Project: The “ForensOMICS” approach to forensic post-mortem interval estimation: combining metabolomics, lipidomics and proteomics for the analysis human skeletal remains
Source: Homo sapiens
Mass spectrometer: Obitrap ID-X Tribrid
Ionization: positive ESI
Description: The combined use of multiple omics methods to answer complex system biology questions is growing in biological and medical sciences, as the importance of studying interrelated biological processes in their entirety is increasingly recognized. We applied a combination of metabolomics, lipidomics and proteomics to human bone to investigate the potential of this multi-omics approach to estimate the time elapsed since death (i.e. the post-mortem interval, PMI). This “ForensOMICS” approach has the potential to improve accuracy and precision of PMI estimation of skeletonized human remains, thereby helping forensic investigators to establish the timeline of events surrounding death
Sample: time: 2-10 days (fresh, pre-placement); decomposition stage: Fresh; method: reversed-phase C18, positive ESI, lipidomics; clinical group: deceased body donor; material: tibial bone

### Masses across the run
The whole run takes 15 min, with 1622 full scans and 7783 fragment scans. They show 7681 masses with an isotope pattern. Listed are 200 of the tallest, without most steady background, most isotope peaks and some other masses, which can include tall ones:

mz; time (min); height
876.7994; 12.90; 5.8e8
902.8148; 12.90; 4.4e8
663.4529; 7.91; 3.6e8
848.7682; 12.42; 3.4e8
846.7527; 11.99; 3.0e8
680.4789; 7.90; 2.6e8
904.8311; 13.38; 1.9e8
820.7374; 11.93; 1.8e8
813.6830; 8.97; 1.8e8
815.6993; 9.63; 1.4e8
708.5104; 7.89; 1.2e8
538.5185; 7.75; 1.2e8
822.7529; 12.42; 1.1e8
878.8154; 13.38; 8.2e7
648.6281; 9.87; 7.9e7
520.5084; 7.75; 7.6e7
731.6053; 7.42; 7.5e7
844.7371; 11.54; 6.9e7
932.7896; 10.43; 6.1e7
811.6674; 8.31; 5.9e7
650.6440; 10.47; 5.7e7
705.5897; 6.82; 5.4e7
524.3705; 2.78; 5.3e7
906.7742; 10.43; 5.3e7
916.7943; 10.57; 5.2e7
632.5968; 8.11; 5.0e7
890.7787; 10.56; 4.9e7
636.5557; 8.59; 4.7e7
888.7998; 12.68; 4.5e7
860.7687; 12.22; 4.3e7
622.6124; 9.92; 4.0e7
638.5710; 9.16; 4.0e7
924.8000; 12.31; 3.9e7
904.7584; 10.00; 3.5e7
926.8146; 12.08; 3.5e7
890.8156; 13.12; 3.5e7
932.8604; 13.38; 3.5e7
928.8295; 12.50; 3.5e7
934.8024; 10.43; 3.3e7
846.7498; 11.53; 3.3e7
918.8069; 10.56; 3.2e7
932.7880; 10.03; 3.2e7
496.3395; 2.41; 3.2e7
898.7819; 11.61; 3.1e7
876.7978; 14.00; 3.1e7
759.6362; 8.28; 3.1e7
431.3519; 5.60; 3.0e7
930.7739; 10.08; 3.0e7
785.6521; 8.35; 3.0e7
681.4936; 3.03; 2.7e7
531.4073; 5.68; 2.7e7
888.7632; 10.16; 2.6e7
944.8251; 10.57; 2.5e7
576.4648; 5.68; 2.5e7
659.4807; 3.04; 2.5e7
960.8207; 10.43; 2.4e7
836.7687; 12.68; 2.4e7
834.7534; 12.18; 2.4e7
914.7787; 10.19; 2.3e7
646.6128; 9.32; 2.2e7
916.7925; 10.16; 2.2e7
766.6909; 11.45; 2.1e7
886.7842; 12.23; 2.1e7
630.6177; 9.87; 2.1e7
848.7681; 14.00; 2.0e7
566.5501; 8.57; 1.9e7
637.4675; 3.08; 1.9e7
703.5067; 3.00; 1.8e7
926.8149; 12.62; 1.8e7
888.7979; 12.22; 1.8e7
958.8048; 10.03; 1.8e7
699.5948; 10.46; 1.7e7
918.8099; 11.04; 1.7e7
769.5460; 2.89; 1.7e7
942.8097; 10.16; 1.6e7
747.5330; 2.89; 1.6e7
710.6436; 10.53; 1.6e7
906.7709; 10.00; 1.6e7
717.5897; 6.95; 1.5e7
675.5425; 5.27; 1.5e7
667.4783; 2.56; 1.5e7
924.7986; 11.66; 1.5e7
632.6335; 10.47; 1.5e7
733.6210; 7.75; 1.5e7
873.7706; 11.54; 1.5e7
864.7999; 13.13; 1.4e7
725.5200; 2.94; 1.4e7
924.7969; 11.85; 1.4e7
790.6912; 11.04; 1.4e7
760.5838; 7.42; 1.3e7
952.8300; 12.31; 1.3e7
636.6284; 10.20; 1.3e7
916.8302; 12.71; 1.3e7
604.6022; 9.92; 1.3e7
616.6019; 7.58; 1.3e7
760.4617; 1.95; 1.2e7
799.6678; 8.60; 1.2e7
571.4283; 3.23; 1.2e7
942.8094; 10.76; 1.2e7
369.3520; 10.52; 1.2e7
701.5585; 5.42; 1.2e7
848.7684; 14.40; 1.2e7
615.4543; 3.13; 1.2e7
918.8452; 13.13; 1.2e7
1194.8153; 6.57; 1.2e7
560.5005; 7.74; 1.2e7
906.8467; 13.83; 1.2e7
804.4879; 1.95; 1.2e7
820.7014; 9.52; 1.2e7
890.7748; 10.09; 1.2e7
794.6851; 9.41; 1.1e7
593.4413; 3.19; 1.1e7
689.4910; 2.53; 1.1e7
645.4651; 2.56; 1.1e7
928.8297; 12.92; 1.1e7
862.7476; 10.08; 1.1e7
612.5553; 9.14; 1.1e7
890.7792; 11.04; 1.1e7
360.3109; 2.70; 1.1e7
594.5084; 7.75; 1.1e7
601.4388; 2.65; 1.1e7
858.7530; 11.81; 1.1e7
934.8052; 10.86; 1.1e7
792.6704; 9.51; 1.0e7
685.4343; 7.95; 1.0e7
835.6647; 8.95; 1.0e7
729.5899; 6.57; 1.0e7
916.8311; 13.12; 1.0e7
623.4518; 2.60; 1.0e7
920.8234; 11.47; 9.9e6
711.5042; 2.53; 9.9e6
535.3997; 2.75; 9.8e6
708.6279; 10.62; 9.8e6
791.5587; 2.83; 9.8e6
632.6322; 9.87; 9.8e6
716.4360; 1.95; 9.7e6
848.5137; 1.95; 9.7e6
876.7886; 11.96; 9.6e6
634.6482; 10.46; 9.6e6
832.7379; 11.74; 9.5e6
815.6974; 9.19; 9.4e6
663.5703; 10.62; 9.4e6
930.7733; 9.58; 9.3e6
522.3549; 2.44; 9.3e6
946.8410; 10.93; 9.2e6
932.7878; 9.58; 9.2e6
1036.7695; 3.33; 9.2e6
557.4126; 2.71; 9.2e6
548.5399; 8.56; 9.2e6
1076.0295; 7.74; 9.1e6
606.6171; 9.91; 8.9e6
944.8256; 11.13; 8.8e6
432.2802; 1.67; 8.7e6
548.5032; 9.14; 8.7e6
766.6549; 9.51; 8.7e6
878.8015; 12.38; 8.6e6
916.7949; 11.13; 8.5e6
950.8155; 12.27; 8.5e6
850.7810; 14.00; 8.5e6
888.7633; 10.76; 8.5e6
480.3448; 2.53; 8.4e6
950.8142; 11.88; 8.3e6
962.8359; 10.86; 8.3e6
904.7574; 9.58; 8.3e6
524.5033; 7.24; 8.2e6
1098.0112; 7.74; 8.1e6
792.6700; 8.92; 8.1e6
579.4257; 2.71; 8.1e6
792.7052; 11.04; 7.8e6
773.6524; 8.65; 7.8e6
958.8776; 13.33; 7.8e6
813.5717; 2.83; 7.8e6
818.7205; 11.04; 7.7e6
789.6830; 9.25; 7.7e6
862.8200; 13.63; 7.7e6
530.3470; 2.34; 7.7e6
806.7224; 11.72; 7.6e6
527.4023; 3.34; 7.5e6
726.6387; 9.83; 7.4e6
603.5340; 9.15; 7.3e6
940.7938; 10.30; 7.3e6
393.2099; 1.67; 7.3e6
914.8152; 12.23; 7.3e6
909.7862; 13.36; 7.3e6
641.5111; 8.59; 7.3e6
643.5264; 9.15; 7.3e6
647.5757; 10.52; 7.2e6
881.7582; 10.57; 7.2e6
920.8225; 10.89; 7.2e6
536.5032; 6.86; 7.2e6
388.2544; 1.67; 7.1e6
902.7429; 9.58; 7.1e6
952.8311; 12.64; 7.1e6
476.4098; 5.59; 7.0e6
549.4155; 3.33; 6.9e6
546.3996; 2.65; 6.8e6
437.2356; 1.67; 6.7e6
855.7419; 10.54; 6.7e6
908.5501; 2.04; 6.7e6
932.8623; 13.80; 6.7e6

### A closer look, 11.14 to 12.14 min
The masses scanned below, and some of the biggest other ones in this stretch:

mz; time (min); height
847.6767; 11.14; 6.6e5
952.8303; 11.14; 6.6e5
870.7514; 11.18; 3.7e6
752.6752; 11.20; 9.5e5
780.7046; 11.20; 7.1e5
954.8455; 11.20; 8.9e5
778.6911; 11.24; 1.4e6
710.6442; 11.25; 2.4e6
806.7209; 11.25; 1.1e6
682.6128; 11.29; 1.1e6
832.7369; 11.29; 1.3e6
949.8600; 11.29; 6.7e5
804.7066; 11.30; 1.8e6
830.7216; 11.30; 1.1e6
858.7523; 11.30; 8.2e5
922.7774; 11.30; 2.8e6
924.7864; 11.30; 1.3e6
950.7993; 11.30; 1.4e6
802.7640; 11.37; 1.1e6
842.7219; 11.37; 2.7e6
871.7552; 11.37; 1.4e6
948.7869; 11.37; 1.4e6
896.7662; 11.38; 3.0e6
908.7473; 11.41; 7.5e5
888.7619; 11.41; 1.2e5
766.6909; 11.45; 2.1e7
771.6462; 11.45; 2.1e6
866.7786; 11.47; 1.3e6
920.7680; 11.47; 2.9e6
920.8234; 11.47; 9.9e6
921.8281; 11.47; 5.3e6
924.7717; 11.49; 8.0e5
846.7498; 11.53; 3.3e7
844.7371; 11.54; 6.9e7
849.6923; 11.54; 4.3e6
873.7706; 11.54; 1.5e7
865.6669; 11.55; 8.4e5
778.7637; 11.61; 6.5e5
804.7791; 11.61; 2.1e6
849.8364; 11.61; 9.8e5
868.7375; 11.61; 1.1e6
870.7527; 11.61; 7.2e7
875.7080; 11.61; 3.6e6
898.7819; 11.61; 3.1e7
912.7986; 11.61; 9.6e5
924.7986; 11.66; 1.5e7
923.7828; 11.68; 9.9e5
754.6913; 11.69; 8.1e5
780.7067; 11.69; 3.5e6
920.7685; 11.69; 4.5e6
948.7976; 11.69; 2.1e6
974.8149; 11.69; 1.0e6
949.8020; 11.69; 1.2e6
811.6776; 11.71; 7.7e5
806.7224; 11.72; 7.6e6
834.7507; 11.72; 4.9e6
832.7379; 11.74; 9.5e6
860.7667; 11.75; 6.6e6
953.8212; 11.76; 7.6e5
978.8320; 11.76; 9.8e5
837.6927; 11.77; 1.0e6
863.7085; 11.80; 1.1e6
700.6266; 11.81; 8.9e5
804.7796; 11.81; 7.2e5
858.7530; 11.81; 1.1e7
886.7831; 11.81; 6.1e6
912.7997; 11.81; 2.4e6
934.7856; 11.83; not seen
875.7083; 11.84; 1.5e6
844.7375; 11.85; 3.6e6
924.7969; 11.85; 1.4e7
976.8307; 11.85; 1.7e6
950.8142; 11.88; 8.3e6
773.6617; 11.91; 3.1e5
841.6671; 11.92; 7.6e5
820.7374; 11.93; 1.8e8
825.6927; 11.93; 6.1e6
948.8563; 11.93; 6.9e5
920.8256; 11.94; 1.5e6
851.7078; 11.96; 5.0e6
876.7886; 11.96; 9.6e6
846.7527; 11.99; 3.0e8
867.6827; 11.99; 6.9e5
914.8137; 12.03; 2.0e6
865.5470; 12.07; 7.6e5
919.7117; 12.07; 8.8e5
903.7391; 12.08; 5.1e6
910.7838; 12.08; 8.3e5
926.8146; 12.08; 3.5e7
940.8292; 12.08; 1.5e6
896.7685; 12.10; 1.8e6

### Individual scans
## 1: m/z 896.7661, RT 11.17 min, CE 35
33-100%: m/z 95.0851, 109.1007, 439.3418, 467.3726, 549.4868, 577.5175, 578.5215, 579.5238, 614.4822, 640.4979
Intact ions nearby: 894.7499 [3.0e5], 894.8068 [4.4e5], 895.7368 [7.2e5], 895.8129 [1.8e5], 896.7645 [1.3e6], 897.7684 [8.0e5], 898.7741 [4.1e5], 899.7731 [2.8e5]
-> Ion formula probably C57H102NO6+. A better scan would help confirm this.
Assigned peaks:
- 95.0851 = C7H11+
- 109.1007 = C8H13+
- 439.3418 = C26H47O5+
- 467.3726 = C28H51O5+
- 549.4868 = C35H65O4+
- 577.5175 = C37H69O4+

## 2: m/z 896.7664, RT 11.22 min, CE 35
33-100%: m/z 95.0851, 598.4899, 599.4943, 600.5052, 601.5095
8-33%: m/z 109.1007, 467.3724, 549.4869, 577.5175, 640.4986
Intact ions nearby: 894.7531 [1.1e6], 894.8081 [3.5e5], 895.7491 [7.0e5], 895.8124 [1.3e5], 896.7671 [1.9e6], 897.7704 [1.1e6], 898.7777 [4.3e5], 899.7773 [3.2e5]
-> Ion formula probably C57H102NO6+.

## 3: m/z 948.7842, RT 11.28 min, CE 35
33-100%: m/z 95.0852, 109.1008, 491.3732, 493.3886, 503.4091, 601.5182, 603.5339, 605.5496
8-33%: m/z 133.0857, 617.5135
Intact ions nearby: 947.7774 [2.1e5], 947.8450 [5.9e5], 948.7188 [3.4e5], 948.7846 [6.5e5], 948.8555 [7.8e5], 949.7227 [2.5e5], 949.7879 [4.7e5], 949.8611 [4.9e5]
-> Low-mass fragments fit 109.1008 C8H13+, 95.0852 C7H11+. The spectrum may be mixed.

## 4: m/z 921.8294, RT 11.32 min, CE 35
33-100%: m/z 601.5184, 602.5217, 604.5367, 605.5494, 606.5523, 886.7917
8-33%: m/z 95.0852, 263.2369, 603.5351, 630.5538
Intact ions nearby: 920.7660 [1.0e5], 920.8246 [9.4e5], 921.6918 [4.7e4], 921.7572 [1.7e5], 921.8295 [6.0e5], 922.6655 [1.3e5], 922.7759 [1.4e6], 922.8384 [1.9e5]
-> The ion is C57H110NO7+. What was isolated is the M+1 isotope of that ion.

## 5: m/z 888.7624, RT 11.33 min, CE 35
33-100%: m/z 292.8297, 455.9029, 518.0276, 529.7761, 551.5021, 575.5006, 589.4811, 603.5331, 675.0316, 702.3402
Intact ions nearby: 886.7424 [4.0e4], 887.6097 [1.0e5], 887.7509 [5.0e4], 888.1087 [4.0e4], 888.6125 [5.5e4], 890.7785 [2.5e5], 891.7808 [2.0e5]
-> The ion is C55H102NO7+. A better scan would help confirm this. Much of the strong signal is not assigned to this ion.

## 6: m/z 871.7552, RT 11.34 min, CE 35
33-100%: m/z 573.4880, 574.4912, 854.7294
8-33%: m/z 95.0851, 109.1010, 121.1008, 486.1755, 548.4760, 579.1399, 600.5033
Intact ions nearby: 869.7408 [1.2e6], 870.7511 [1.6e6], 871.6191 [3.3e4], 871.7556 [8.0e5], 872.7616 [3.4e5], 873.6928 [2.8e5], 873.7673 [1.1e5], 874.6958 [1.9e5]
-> Ion formula probably C55H100NO6+. What was isolated is the M+1 isotope of that ion.

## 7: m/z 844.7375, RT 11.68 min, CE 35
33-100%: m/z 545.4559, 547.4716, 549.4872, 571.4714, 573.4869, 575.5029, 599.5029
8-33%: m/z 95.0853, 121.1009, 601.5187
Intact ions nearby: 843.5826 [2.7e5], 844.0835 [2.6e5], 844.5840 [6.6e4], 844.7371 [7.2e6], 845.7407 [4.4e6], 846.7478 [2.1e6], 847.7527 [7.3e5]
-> triacylglycerol; TG 50:4; C53H94O6; [M+NH4]+.
Assigned peaks:
- 95.0853 = C7H11+
- 121.1009 = C9H13+
- 545.4559 = C35H61O4+
- 547.4716 = C35H63O4+
- 549.4872 = C35H65O4+
- 571.4714 = C37H63O4+
- 573.4869 = C37H65O4+
- 575.5029 = C37H67O4+
- 599.5029 = C39H67O4+
- 601.5187 = C39H69O4+

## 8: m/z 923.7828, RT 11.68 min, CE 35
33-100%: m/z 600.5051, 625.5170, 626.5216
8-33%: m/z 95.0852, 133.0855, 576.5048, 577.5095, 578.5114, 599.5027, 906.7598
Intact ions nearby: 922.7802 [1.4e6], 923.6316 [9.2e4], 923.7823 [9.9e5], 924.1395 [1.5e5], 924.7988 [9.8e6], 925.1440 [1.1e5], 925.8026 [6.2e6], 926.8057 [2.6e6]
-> Ion formula probably C58H103N2O6+. This ion alone may not settle the call.
Assigned peaks:
- 95.0852 = C7H11+
- 577.5095 = C39H65N2O+
- 578.5114 = C36H68NO4+
- 599.5027 = C39H67O4+
- 625.5170 = C41H69O4+

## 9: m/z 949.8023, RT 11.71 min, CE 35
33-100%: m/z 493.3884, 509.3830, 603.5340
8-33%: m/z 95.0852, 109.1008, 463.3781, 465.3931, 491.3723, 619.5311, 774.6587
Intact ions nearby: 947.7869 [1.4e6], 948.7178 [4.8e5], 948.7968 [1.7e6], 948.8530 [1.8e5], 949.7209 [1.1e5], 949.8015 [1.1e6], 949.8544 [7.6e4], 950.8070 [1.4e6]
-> The ion is C61H106NO6+. What was isolated is the M+1 isotope of that ion.

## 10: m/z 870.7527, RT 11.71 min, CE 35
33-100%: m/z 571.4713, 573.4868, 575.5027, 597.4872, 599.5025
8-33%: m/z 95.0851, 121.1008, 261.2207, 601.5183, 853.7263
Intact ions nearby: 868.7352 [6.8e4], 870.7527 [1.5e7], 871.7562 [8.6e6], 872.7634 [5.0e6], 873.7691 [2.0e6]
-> Level 3: TG 52:5 | C55H96O6 | [M+NH4]+.
Assigned peaks:
- 95.0851 = C7H11+
- 121.1008 = C9H13+
- 261.2207 = C18H29O+
- 571.4713 = C37H63O4+
- 573.4868 = C37H65O4+
- 575.5027 = C37H67O4+
- 597.4872 = C39H65O4+
- 599.5025 = C39H67O4+
- 601.5183 = C39H69O4+
- 853.7263 = C55H97O6+

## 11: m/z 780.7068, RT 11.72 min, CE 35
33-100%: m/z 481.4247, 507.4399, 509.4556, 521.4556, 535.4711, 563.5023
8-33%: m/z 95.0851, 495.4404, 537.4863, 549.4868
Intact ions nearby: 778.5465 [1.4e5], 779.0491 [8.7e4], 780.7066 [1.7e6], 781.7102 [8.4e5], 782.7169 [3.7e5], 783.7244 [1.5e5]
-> Level 3: TG 45:1 | C48H90O6 | [M+NH4]+.
Assigned peaks:
- 95.0851 = C7H11+
- 481.4247 = C30H57O4+
- 495.4404 = C31H59O4+
- 507.4399 = C32H59O4+
- 509.4556 = C32H61O4+
- 521.4556 = C33H61O4+
- 535.4711 = C34H63O4+
- 537.4863 = C34H65O4+
- 549.4868 = C35H65O4+
- 563.5023 = C36H67O4+

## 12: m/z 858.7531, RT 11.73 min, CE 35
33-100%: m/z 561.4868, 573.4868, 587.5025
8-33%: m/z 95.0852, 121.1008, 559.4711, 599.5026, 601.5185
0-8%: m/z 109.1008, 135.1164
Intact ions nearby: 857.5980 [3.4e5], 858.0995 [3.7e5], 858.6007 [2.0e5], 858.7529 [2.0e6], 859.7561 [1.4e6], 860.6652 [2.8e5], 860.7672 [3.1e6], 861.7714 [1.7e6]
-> Lipid: TG 51:4 (C54H96O6, [M+NH4]+).
Assigned peaks:
- 95.0852 = C7H11+
- 109.1008 = C8H13+
- 121.1008 = C9H13+
- 135.1164 = C10H15+
- 559.4711 = C36H63O4+
- 561.4868 = C36H65O4+
- 573.4868 = C37H65O4+
- 587.5025 = C38H67O4+
- 599.5026 = C39H67O4+
- 601.5185 = C39H69O4+

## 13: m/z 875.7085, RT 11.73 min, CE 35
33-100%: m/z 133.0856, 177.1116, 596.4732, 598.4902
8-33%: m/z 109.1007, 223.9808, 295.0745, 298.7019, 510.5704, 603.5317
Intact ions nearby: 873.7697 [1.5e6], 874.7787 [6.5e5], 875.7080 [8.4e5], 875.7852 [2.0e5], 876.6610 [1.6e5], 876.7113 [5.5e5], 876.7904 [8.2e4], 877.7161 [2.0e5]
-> Appears at about the same time as scan 10, and together they fit one molecule, C55H96O6, as [M+NH4]+ there and [M+Na]+ here. That would make the ion C55H96NaO6+.
Assigned peaks:
- 109.1007 = C8H13+
- 598.4902 = C37H67NaO4+•

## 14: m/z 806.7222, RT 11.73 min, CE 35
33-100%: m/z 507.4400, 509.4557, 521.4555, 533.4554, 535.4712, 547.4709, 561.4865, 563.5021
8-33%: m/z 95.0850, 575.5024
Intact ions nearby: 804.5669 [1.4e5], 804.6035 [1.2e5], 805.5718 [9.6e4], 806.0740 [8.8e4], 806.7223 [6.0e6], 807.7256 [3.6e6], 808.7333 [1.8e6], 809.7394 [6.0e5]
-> Level 3: TG 47:2 | C50H92O6 | [M+NH4]+.
Assigned peaks:
- 95.0850 = C7H11+
- 507.4400 = C32H59O4+
- 509.4557 = C32H61O4+
- 521.4555 = C33H61O4+
- 533.4554 = C34H61O4+
- 535.4712 = C34H63O4+
- 547.4709 = C35H63O4+
- 561.4865 = C36H65O4+
- 563.5021 = C36H67O4+
- 575.5024 = C37H67O4+

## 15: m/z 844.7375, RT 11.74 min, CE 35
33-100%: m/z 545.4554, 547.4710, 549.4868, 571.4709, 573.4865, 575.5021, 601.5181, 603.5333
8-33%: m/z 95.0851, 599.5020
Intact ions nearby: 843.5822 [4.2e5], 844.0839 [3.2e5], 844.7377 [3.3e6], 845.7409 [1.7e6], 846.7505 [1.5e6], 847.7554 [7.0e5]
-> [M+NH4]+ of TG 50:4, C53H94O6 (rule-based lipid annotation).
Assigned peaks:
- 95.0851 = C7H11+
- 545.4554 = C35H61O4+
- 547.4710 = C35H63O4+
- 549.4868 = C35H65O4+
- 571.4709 = C37H63O4+
- 573.4865 = C37H65O4+
- 575.5021 = C37H67O4+
- 599.5020 = C39H67O4+
- 601.5181 = C39H69O4+
- 603.5333 = C39H71O4+

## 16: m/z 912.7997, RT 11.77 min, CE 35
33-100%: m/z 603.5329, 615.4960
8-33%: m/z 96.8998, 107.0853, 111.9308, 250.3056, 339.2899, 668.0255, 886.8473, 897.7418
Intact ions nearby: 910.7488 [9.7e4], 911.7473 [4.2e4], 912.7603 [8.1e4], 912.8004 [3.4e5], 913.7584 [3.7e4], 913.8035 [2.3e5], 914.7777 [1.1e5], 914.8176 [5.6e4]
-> Ion C58H106NO6+, likely [M+NH4]+ of C58H102O6; structure open. Likely class: Glycerolipids.
Assigned peaks:
- 107.0853 = C8H11+
- 339.2899 = C24H37N+•
- 603.5329 = C39H71O4+
- 615.4960 = C39H67O5+

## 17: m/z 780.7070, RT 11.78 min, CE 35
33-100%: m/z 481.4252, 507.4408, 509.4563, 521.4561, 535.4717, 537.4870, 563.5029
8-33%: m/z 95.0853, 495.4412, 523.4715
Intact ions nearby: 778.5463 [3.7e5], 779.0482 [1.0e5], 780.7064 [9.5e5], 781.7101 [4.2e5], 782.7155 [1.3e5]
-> triacylglycerol; TG 45:1; C48H90O6; [M+NH4]+. Only the total of carbons and double bonds is known.
Assigned peaks:
- 95.0853 = C7H11+
- 481.4252 = C30H57O4+
- 495.4412 = C31H59O4+
- 507.4408 = C32H59O4+
- 509.4563 = C32H61O4+
- 521.4561 = C33H61O4+
- 523.4715 = C33H63O4+
- 535.4717 = C34H63O4+
- 537.4870 = C34H65O4+
- 563.5029 = C36H67O4+

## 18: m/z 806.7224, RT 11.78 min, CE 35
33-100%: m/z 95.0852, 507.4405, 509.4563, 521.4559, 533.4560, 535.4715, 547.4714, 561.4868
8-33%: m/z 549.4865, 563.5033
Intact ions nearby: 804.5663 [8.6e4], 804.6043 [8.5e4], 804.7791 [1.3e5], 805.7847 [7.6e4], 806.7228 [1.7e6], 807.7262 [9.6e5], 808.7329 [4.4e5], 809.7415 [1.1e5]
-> Lipid: TG 47:2 (C50H92O6, [M+NH4]+).
Assigned peaks:
- 95.0852 = C7H11+
- 507.4405 = C32H59O4+
- 509.4563 = C32H61O4+
- 521.4559 = C33H61O4+
- 533.4560 = C34H61O4+
- 535.4715 = C34H63O4+
- 547.4714 = C35H63O4+
- 549.4865 = C35H65O4+
- 561.4868 = C36H65O4+
- 563.5033 = C36H67O4+

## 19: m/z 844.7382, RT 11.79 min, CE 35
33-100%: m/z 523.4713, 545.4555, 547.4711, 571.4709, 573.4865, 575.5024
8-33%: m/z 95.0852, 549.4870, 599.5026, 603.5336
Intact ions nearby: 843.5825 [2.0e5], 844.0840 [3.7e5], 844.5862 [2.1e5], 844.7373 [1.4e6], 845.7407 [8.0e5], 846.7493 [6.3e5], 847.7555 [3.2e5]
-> Lipid: TG 50:4 (C53H94O6, [M+NH4]+).
Assigned peaks:
- 95.0852 = C7H11+
- 523.4713 = C33H63O4+
- 545.4555 = C35H61O4+
- 547.4711 = C35H63O4+
- 549.4870 = C35H65O4+
- 571.4709 = C37H63O4+
- 573.4865 = C37H65O4+
- 575.5024 = C37H67O4+
- 599.5026 = C39H67O4+
- 603.5336 = C39H71O4+

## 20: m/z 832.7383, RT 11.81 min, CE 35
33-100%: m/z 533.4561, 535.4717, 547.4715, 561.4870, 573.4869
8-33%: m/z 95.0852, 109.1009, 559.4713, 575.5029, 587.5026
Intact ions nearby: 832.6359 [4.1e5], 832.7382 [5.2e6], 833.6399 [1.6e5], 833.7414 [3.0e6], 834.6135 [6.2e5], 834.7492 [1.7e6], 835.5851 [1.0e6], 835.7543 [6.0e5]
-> [M+NH4]+ of TG 49:3, C52H94O6 (rule-based lipid annotation).
Assigned peaks:
- 95.0852 = C7H11+
- 109.1009 = C8H13+
- 533.4561 = C34H61O4+
- 535.4717 = C34H63O4+
- 547.4715 = C35H63O4+
- 559.4713 = C36H63O4+
- 561.4870 = C36H65O4+
- 573.4869 = C37H65O4+
- 575.5029 = C37H67O4+
- 587.5026 = C38H67O4+

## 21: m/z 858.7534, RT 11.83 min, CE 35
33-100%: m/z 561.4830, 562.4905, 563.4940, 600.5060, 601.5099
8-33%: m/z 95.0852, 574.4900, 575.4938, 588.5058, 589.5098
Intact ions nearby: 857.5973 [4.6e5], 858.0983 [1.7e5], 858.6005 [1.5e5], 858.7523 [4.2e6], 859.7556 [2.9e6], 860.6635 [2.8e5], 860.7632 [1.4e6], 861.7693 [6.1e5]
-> Level 3: TG 51:4 | C54H96O6 | [M+NH4]+. Sum composition; the individual chains are not resolved.
Assigned peaks:
- 95.0852 = C7H11+

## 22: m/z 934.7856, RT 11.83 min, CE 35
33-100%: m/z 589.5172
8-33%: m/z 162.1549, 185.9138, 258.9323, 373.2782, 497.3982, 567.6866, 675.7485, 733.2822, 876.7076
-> The ion is C60H104NO6+. Likely class: Glycerolipids.
Assigned peaks:
- 497.3982 = C33H53O3+
- 589.5172 = C38H69O4+
- 876.7076 = C56H94NO6+

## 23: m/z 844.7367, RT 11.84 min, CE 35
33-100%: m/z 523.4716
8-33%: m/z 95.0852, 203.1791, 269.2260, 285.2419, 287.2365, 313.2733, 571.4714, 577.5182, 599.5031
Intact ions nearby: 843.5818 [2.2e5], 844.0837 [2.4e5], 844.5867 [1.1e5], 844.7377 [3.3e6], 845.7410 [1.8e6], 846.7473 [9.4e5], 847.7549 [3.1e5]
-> Lipid: TG 50:4 (C53H94O6, [M+NH4]+).
Assigned peaks:
- 95.0852 = C7H11+
- 203.1791 = C15H23+
- 269.2260 = C20H29+
- 285.2419 = C17H33O3+
- 287.2365 = C20H31O+
- 313.2733 = C19H37O3+
- 523.4716 = C33H63O4+
- 571.4714 = C37H63O4+
- 577.5182 = C37H69O4+
- 599.5031 = C39H67O4+

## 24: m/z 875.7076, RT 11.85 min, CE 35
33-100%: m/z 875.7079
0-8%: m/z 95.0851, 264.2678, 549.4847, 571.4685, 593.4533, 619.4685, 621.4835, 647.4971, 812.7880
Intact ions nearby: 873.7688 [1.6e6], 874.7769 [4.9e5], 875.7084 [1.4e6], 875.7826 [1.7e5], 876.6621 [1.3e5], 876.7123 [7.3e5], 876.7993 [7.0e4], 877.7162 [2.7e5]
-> Ion formula probably C55H96NaO6+.
Assigned peaks:
- 95.0851 = C7H11+
- 619.4685 = C39H64NaO4+
- 647.4971 = C41H68NaO4+
- 875.7079 = precursor

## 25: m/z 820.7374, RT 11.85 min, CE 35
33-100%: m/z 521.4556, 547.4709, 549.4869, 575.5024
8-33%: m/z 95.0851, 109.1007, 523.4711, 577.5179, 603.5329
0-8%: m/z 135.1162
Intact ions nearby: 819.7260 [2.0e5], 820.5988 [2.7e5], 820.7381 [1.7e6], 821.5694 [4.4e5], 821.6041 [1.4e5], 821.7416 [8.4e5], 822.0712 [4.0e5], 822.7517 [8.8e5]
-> triacylglycerol; TG 48:2; C51H94O6; [M+NH4]+.
Assigned peaks:
- 95.0851 = C7H11+
- 109.1007 = C8H13+
- 135.1162 = C10H15+
- 521.4556 = C33H61O4+
- 523.4711 = C33H63O4+
- 547.4709 = C35H63O4+
- 549.4869 = C35H65O4+
- 575.5024 = C37H67O4+
- 577.5179 = C37H69O4+
- 603.5329 = C39H71O4+

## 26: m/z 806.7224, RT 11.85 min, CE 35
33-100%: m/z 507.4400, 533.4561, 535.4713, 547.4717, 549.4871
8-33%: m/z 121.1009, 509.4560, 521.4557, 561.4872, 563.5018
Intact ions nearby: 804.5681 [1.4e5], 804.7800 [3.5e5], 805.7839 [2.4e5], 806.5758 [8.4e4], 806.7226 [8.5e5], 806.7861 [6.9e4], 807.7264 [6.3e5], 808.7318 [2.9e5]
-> Level 3: TG 47:2 | C50H92O6 | [M+NH4]+.
Assigned peaks:
- 121.1009 = C9H13+
- 507.4400 = C32H59O4+
- 509.4560 = C32H61O4+
- 521.4557 = C33H61O4+
- 533.4561 = C34H61O4+
- 535.4713 = C34H63O4+
- 547.4717 = C35H63O4+
- 549.4871 = C35H65O4+
- 561.4872 = C36H65O4+
- 563.5018 = C36H67O4+

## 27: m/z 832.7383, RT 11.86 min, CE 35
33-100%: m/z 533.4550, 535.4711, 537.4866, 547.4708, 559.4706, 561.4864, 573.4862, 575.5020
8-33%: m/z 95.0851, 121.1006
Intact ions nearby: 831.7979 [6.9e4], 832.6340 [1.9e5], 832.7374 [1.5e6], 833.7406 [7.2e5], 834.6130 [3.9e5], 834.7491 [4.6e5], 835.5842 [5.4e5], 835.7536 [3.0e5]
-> [M+NH4]+ of TG 49:3, C52H94O6 (rule-based lipid annotation).
Assigned peaks:
- 95.0851 = C7H11+
- 121.1006 = C9H13+
- 533.4550 = C34H61O4+
- 535.4711 = C34H63O4+
- 537.4866 = C34H65O4+
- 547.4708 = C35H63O4+
- 559.4706 = C36H63O4+
- 561.4864 = C36H65O4+
- 573.4862 = C37H65O4+
- 575.5020 = C37H67O4+

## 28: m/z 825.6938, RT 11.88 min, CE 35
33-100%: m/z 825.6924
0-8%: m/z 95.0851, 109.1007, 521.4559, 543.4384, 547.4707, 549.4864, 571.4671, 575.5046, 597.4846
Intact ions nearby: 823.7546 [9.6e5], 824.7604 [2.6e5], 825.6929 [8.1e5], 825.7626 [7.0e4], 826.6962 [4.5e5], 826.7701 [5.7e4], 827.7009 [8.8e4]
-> Appears at about the same time as scan 25, and together they fit one molecule, C51H94O6, as [M+NH4]+ there and [M+Na]+ here. The ion is then C51H94NaO6+.
Assigned peaks:
- 95.0851 = C7H11+
- 109.1007 = C8H13+
- 521.4559 = C33H61O4+
- 547.4707 = C35H63O4+
- 549.4864 = C35H65O4+
- 571.4671 = C35H64NaO4+
- 597.4846 = C37H66NaO4+
- 825.6924 = precursor

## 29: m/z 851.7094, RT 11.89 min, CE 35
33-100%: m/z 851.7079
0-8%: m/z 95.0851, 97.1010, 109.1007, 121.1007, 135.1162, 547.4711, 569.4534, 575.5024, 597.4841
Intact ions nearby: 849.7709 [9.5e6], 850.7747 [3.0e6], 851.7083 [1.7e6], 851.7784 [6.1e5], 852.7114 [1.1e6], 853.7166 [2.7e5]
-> Ion C53H96NaO6+, likely [M+Na]+ of C53H96O6; structure open. Likely class: Glycerolipids.
Assigned peaks:
- 95.0851 = C7H11+
- 97.1010 = C7H13+
- 109.1007 = C8H13+
- 121.1007 = C9H13+
- 135.1162 = C10H15+
- 547.4711 = C35H63O4+
- 575.5024 = C37H67O4+
- 851.7079 = precursor

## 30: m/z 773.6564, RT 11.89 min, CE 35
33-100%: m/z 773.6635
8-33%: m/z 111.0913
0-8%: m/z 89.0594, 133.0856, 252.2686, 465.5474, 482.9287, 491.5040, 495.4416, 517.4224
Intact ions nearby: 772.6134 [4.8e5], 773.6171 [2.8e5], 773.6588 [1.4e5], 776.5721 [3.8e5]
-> Low-mass fragments fit 111.0913 C6H11N2+, 89.0594 C4H9O2+. The spectrum may be mixed.

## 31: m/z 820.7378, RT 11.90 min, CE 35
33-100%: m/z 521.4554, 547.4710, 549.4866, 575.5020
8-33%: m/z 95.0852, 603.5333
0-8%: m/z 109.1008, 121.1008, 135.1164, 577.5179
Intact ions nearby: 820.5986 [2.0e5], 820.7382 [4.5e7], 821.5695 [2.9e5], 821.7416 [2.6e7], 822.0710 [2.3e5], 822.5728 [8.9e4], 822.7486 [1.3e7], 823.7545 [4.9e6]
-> triacylglycerol; TG 48:2; C51H94O6; [M+NH4]+.
Assigned peaks:
- 95.0852 = C7H11+
- 109.1008 = C8H13+
- 121.1008 = C9H13+
- 135.1164 = C10H15+
- 521.4554 = C33H61O4+
- 547.4710 = C35H63O4+
- 549.4866 = C35H65O4+
- 575.5020 = C37H67O4+
- 577.5179 = C37H69O4+
- 603.5333 = C39H71O4+

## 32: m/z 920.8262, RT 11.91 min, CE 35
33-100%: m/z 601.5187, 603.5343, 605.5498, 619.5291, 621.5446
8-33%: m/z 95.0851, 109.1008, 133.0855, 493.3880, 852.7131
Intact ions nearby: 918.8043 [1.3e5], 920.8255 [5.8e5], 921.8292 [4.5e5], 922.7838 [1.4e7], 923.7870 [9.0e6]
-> The ion is C57H110NO7+. Likely class: Glycerolipids.
Assigned peaks:
- 95.0851 = C7H11+
- 109.1008 = C8H13+
- 493.3880 = C30H53O5+
- 603.5343 = C39H71O4+
- 605.5498 = C39H73O4+
- 619.5291 = C39H71O5+
- 621.5446 = C39H73O5+

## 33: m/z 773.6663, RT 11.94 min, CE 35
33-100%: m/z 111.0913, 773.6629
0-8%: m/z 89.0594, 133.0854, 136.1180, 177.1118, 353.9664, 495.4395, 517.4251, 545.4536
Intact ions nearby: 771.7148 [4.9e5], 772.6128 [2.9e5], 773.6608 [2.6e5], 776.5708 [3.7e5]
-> Low-mass fragments fit 111.0913 C6H11N2+, 89.0594 C4H9O2+.

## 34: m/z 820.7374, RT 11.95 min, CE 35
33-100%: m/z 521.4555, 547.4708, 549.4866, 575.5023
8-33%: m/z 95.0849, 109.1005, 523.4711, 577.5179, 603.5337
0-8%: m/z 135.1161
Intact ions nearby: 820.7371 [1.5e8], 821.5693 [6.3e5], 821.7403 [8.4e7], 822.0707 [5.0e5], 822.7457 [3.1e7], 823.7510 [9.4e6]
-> Level 3: TG 48:2 | C51H94O6 | [M+NH4]+.
Assigned peaks:
- 95.0849 = C7H11+
- 109.1005 = C8H13+
- 135.1161 = C10H15+
- 521.4555 = C33H61O4+
- 523.4711 = C33H63O4+
- 547.4708 = C35H63O4+
- 549.4866 = C35H65O4+
- 575.5023 = C37H67O4+
- 577.5179 = C37H69O4+
- 603.5337 = C39H71O4+

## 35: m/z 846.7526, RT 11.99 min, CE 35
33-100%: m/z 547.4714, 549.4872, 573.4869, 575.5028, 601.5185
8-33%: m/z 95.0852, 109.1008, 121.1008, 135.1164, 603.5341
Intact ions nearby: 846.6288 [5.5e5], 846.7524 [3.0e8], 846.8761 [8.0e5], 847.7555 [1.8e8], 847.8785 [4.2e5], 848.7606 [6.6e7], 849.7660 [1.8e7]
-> Elutes with scan 29, and the two masses fit one molecule, C53H96O6, as [M+Na]+ there and [M+NH4]+ here. Lipid: TG 50:3 (C53H96O6, [M+NH4]+).
Assigned peaks:
- 95.0852 = C7H11+
- 109.1008 = C8H13+
- 121.1008 = C9H13+
- 135.1164 = C10H15+
- 547.4714 = C35H63O4+
- 549.4872 = C35H65O4+
- 573.4869 = C37H65O4+
- 575.5028 = C37H67O4+
- 601.5185 = C39H69O4+
- 603.5341 = C39H71O4+

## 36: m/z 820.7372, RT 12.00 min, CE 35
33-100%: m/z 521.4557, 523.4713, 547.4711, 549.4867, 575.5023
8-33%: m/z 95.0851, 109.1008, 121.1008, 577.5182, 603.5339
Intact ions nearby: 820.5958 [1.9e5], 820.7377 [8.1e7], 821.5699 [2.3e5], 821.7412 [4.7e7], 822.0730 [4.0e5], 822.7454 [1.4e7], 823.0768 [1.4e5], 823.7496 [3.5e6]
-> Level 3: TG 48:2 | C51H94O6 | [M+NH4]+.
Assigned peaks:
- 95.0851 = C7H11+
- 109.1008 = C8H13+
- 121.1008 = C9H13+
- 521.4557 = C33H61O4+
- 523.4713 = C33H63O4+
- 547.4711 = C35H63O4+
- 549.4867 = C35H65O4+
- 575.5023 = C37H67O4+
- 577.5182 = C37H69O4+
- 603.5339 = C39H71O4+

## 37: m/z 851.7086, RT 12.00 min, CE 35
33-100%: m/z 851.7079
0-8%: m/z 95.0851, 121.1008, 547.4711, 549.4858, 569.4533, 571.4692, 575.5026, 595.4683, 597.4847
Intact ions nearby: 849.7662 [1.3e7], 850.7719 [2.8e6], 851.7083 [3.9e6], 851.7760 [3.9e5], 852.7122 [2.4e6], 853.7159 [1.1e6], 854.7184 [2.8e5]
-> Comes out with scan 35, and together they fit one molecule, C53H96O6, as [M+NH4]+ there and [M+Na]+ here. So this ion is probably C53H96NaO6+.
Assigned peaks:
- 95.0851 = C7H11+
- 121.1008 = C9H13+
- 547.4711 = C35H63O4+
- 575.5026 = C37H67O4+
- 595.4683 = C37H64NaO4+
- 851.7079 = precursor

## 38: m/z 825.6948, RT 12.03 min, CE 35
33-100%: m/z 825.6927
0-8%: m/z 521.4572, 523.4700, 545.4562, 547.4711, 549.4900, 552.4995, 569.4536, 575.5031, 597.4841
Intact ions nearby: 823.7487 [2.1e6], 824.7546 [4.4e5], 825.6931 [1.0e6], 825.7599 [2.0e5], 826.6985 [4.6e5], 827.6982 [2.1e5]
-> Appears at about the same time as scan 25, and together they fit one molecule, C51H94O6, as [M+NH4]+ there and [M+Na]+ here. So this ion is probably C51H94NaO6+.
Assigned peaks:
- 545.4562 = C35H61O4+
- 547.4711 = C35H63O4+
- 569.4536 = C35H62NaO4+
- 575.5031 = C37H67O4+
- 597.4841 = C37H66NaO4+
- 825.6927 = precursor

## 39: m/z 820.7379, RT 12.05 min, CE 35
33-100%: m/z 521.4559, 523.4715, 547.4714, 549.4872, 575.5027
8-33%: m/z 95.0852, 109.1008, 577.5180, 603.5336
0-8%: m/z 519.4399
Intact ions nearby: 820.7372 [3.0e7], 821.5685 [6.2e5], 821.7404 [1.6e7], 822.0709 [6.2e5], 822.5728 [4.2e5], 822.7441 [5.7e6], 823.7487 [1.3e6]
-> [M+NH4]+ of TG 48:2, C51H94O6 (rule-based lipid annotation). Only the total of carbons and double bonds is known.
Assigned peaks:
- 95.0852 = C7H11+
- 109.1008 = C8H13+
- 519.4399 = C33H59O4+
- 521.4559 = C33H61O4+
- 523.4715 = C33H63O4+
- 547.4714 = C35H63O4+
- 549.4872 = C35H65O4+
- 575.5027 = C37H67O4+
- 577.5180 = C37H69O4+
- 603.5336 = C39H71O4+

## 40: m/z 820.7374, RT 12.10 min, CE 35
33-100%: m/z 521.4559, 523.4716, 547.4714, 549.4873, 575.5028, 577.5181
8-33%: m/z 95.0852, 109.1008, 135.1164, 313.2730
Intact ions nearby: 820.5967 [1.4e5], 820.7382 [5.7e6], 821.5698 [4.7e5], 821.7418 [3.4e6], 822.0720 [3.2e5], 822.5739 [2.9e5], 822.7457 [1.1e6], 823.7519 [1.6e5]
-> Level 3: TG 48:2 | C51H94O6 | [M+NH4]+. Sum composition; the individual chains are not resolved.
Assigned peaks:
- 95.0852 = C7H11+
- 109.1008 = C8H13+
- 135.1164 = C10H15+
- 313.2730 = C19H37O3+
- 521.4559 = C33H61O4+
- 523.4716 = C33H63O4+
- 547.4714 = C35H63O4+
- 549.4873 = C35H65O4+
- 575.5028 = C37H67O4+
- 577.5181 = C37H69O4+

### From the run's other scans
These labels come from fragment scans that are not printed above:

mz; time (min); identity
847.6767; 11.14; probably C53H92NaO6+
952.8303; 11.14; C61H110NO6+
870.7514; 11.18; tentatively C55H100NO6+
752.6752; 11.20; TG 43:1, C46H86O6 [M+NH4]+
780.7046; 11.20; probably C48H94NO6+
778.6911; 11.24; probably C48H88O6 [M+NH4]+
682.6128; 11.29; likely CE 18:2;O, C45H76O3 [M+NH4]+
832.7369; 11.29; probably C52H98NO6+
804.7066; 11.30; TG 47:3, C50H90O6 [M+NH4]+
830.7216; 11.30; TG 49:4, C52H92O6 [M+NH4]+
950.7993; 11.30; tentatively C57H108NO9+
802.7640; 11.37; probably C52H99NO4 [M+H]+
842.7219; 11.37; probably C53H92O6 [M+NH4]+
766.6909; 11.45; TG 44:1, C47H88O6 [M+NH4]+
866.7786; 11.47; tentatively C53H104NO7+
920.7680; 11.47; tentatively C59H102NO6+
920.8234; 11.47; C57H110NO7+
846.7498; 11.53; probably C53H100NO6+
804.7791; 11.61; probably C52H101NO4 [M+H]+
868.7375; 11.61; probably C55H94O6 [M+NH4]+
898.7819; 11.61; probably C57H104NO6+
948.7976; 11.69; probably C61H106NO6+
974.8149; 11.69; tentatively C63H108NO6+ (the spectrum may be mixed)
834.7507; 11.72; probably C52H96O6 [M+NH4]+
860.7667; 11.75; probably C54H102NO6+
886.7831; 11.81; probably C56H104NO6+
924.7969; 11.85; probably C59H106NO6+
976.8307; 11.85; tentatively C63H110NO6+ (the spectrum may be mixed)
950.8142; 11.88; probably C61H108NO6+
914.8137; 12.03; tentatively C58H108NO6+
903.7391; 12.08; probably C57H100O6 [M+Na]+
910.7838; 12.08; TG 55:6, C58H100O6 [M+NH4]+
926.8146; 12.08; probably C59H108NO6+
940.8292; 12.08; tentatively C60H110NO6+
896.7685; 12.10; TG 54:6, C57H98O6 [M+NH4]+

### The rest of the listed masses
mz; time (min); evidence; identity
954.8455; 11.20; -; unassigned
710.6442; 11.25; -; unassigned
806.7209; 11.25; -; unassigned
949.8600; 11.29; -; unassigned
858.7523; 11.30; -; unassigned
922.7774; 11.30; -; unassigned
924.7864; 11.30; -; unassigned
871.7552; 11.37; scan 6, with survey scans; probably an isotope peak of 870.7502
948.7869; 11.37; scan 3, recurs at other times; unassigned (perhaps background, or a peak's tail)
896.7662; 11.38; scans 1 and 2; tentatively C57H102NO6+
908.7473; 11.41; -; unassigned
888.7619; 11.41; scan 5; probably C55H102NO7+ (the spectrum may be mixed)
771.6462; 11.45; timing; probably [M+Na]+ of the molecule that gives 766.6909 (TG 44:1)
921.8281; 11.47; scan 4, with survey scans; probably an isotope peak of 920.8234
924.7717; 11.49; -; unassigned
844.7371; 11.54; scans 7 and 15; TG 50:4, C53H94O6 [M+NH4]+
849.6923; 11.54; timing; probably [M+Na]+ of the molecule that gives 844.7371 (TG 50:4)
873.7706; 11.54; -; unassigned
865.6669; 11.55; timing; probably [M+K]+ of the molecule that gives 844.7371 (TG 50:4)
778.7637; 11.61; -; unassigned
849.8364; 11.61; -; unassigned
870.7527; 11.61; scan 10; TG 52:5, C55H96O6 [M+NH4]+
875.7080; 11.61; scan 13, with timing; probably [M+Na]+ of the molecule that gives 870.7527 (TG 52:5)
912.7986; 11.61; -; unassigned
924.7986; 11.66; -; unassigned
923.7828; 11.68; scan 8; tentatively C58H103N2O6+
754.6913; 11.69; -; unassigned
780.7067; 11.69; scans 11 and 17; TG 45:1, C48H90O6 [M+NH4]+
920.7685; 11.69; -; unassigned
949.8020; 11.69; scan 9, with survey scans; probably an isotope peak of 948.7976
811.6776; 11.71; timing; probably [M+Na]+ of the molecule that gives 806.7224 (TG 47:2)
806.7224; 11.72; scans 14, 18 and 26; TG 47:2, C50H92O6 [M+NH4]+
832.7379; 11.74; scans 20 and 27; TG 49:3, C52H94O6 [M+NH4]+
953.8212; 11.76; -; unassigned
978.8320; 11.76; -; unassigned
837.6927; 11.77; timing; probably [M+Na]+ of the molecule that gives 832.7379 (TG 49:3)
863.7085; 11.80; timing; probably [M+Na]+ of the molecule that gives 858.7530 (TG 51:4)
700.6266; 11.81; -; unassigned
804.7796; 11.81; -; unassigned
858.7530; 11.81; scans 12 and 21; TG 51:4, C54H96O6 [M+NH4]+
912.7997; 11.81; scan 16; probably C58H102O6 [M+NH4]+
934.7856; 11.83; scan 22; C60H104NO6+ (not in the survey scan, so doubtful)
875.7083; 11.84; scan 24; tentatively C55H96NaO6+
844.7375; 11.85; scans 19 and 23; TG 50:4, C53H94O6 [M+NH4]+
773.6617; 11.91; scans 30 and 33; unassigned
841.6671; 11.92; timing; probably [M+K]+ of the molecule that gives 820.7374 (TG 48:2)
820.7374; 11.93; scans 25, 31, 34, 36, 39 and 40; TG 48:2, C51H94O6 [M+NH4]+
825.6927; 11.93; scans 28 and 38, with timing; probably [M+Na]+ of the molecule that gives 820.7374 (TG 48:2)
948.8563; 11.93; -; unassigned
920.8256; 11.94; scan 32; C57H110NO7+
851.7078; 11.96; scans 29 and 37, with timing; probably [M+Na]+ of the molecule that gives 846.7527 (TG 50:3)
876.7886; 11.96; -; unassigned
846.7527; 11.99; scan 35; TG 50:3, C53H96O6 [M+NH4]+
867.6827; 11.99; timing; probably [M+K]+ of the molecule that gives 846.7527 (TG 50:3)
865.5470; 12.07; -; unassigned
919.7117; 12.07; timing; probably [M+K]+ of the molecule that gives 903.7391 (C57H100O6)

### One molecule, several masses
- At 11.45 min, 2 masses probably come from one molecule, TG 44:1 (C47H88O6): 766.6909 [M+NH4]+ and 771.6462 [M+Na]+.
- At 11.54 min, 3 masses probably come from one molecule, TG 50:4 (C53H94O6): 844.7371 [M+NH4]+, 849.6923 [M+Na]+ and 865.6669 [M+K]+.
- At 11.61 min, 2 masses probably come from one molecule, TG 52:5 (C55H96O6): 870.7527 [M+NH4]+ and 875.7080 [M+Na]+.
- At 11.72 min, 2 masses probably come from one molecule, TG 47:2 (C50H92O6): 806.7224 [M+NH4]+ and 811.6776 [M+Na]+.
- At 11.74 min, 2 masses probably come from one molecule, TG 49:3 (C52H94O6): 832.7379 [M+NH4]+ and 837.6927 [M+Na]+.
- At 11.81 min, 2 masses probably come from one molecule, TG 51:4 (C54H96O6): 858.7530 [M+NH4]+ and 863.7085 [M+Na]+.
- At 11.93 min, 3 masses probably come from one molecule, TG 48:2 (C51H94O6): 820.7374 [M+NH4]+, 825.6927 [M+Na]+ and 841.6671 [M+K]+.
- At 11.99 min, 3 masses probably come from one molecule, TG 50:3 (C53H96O6): 846.7527 [M+NH4]+, 851.7078 [M+Na]+ and 867.6827 [M+K]+.
- At 12.08 min, 2 masses probably come from one molecule, C57H100O6: 903.7391 [M+Na]+ and 919.7117 [M+K]+.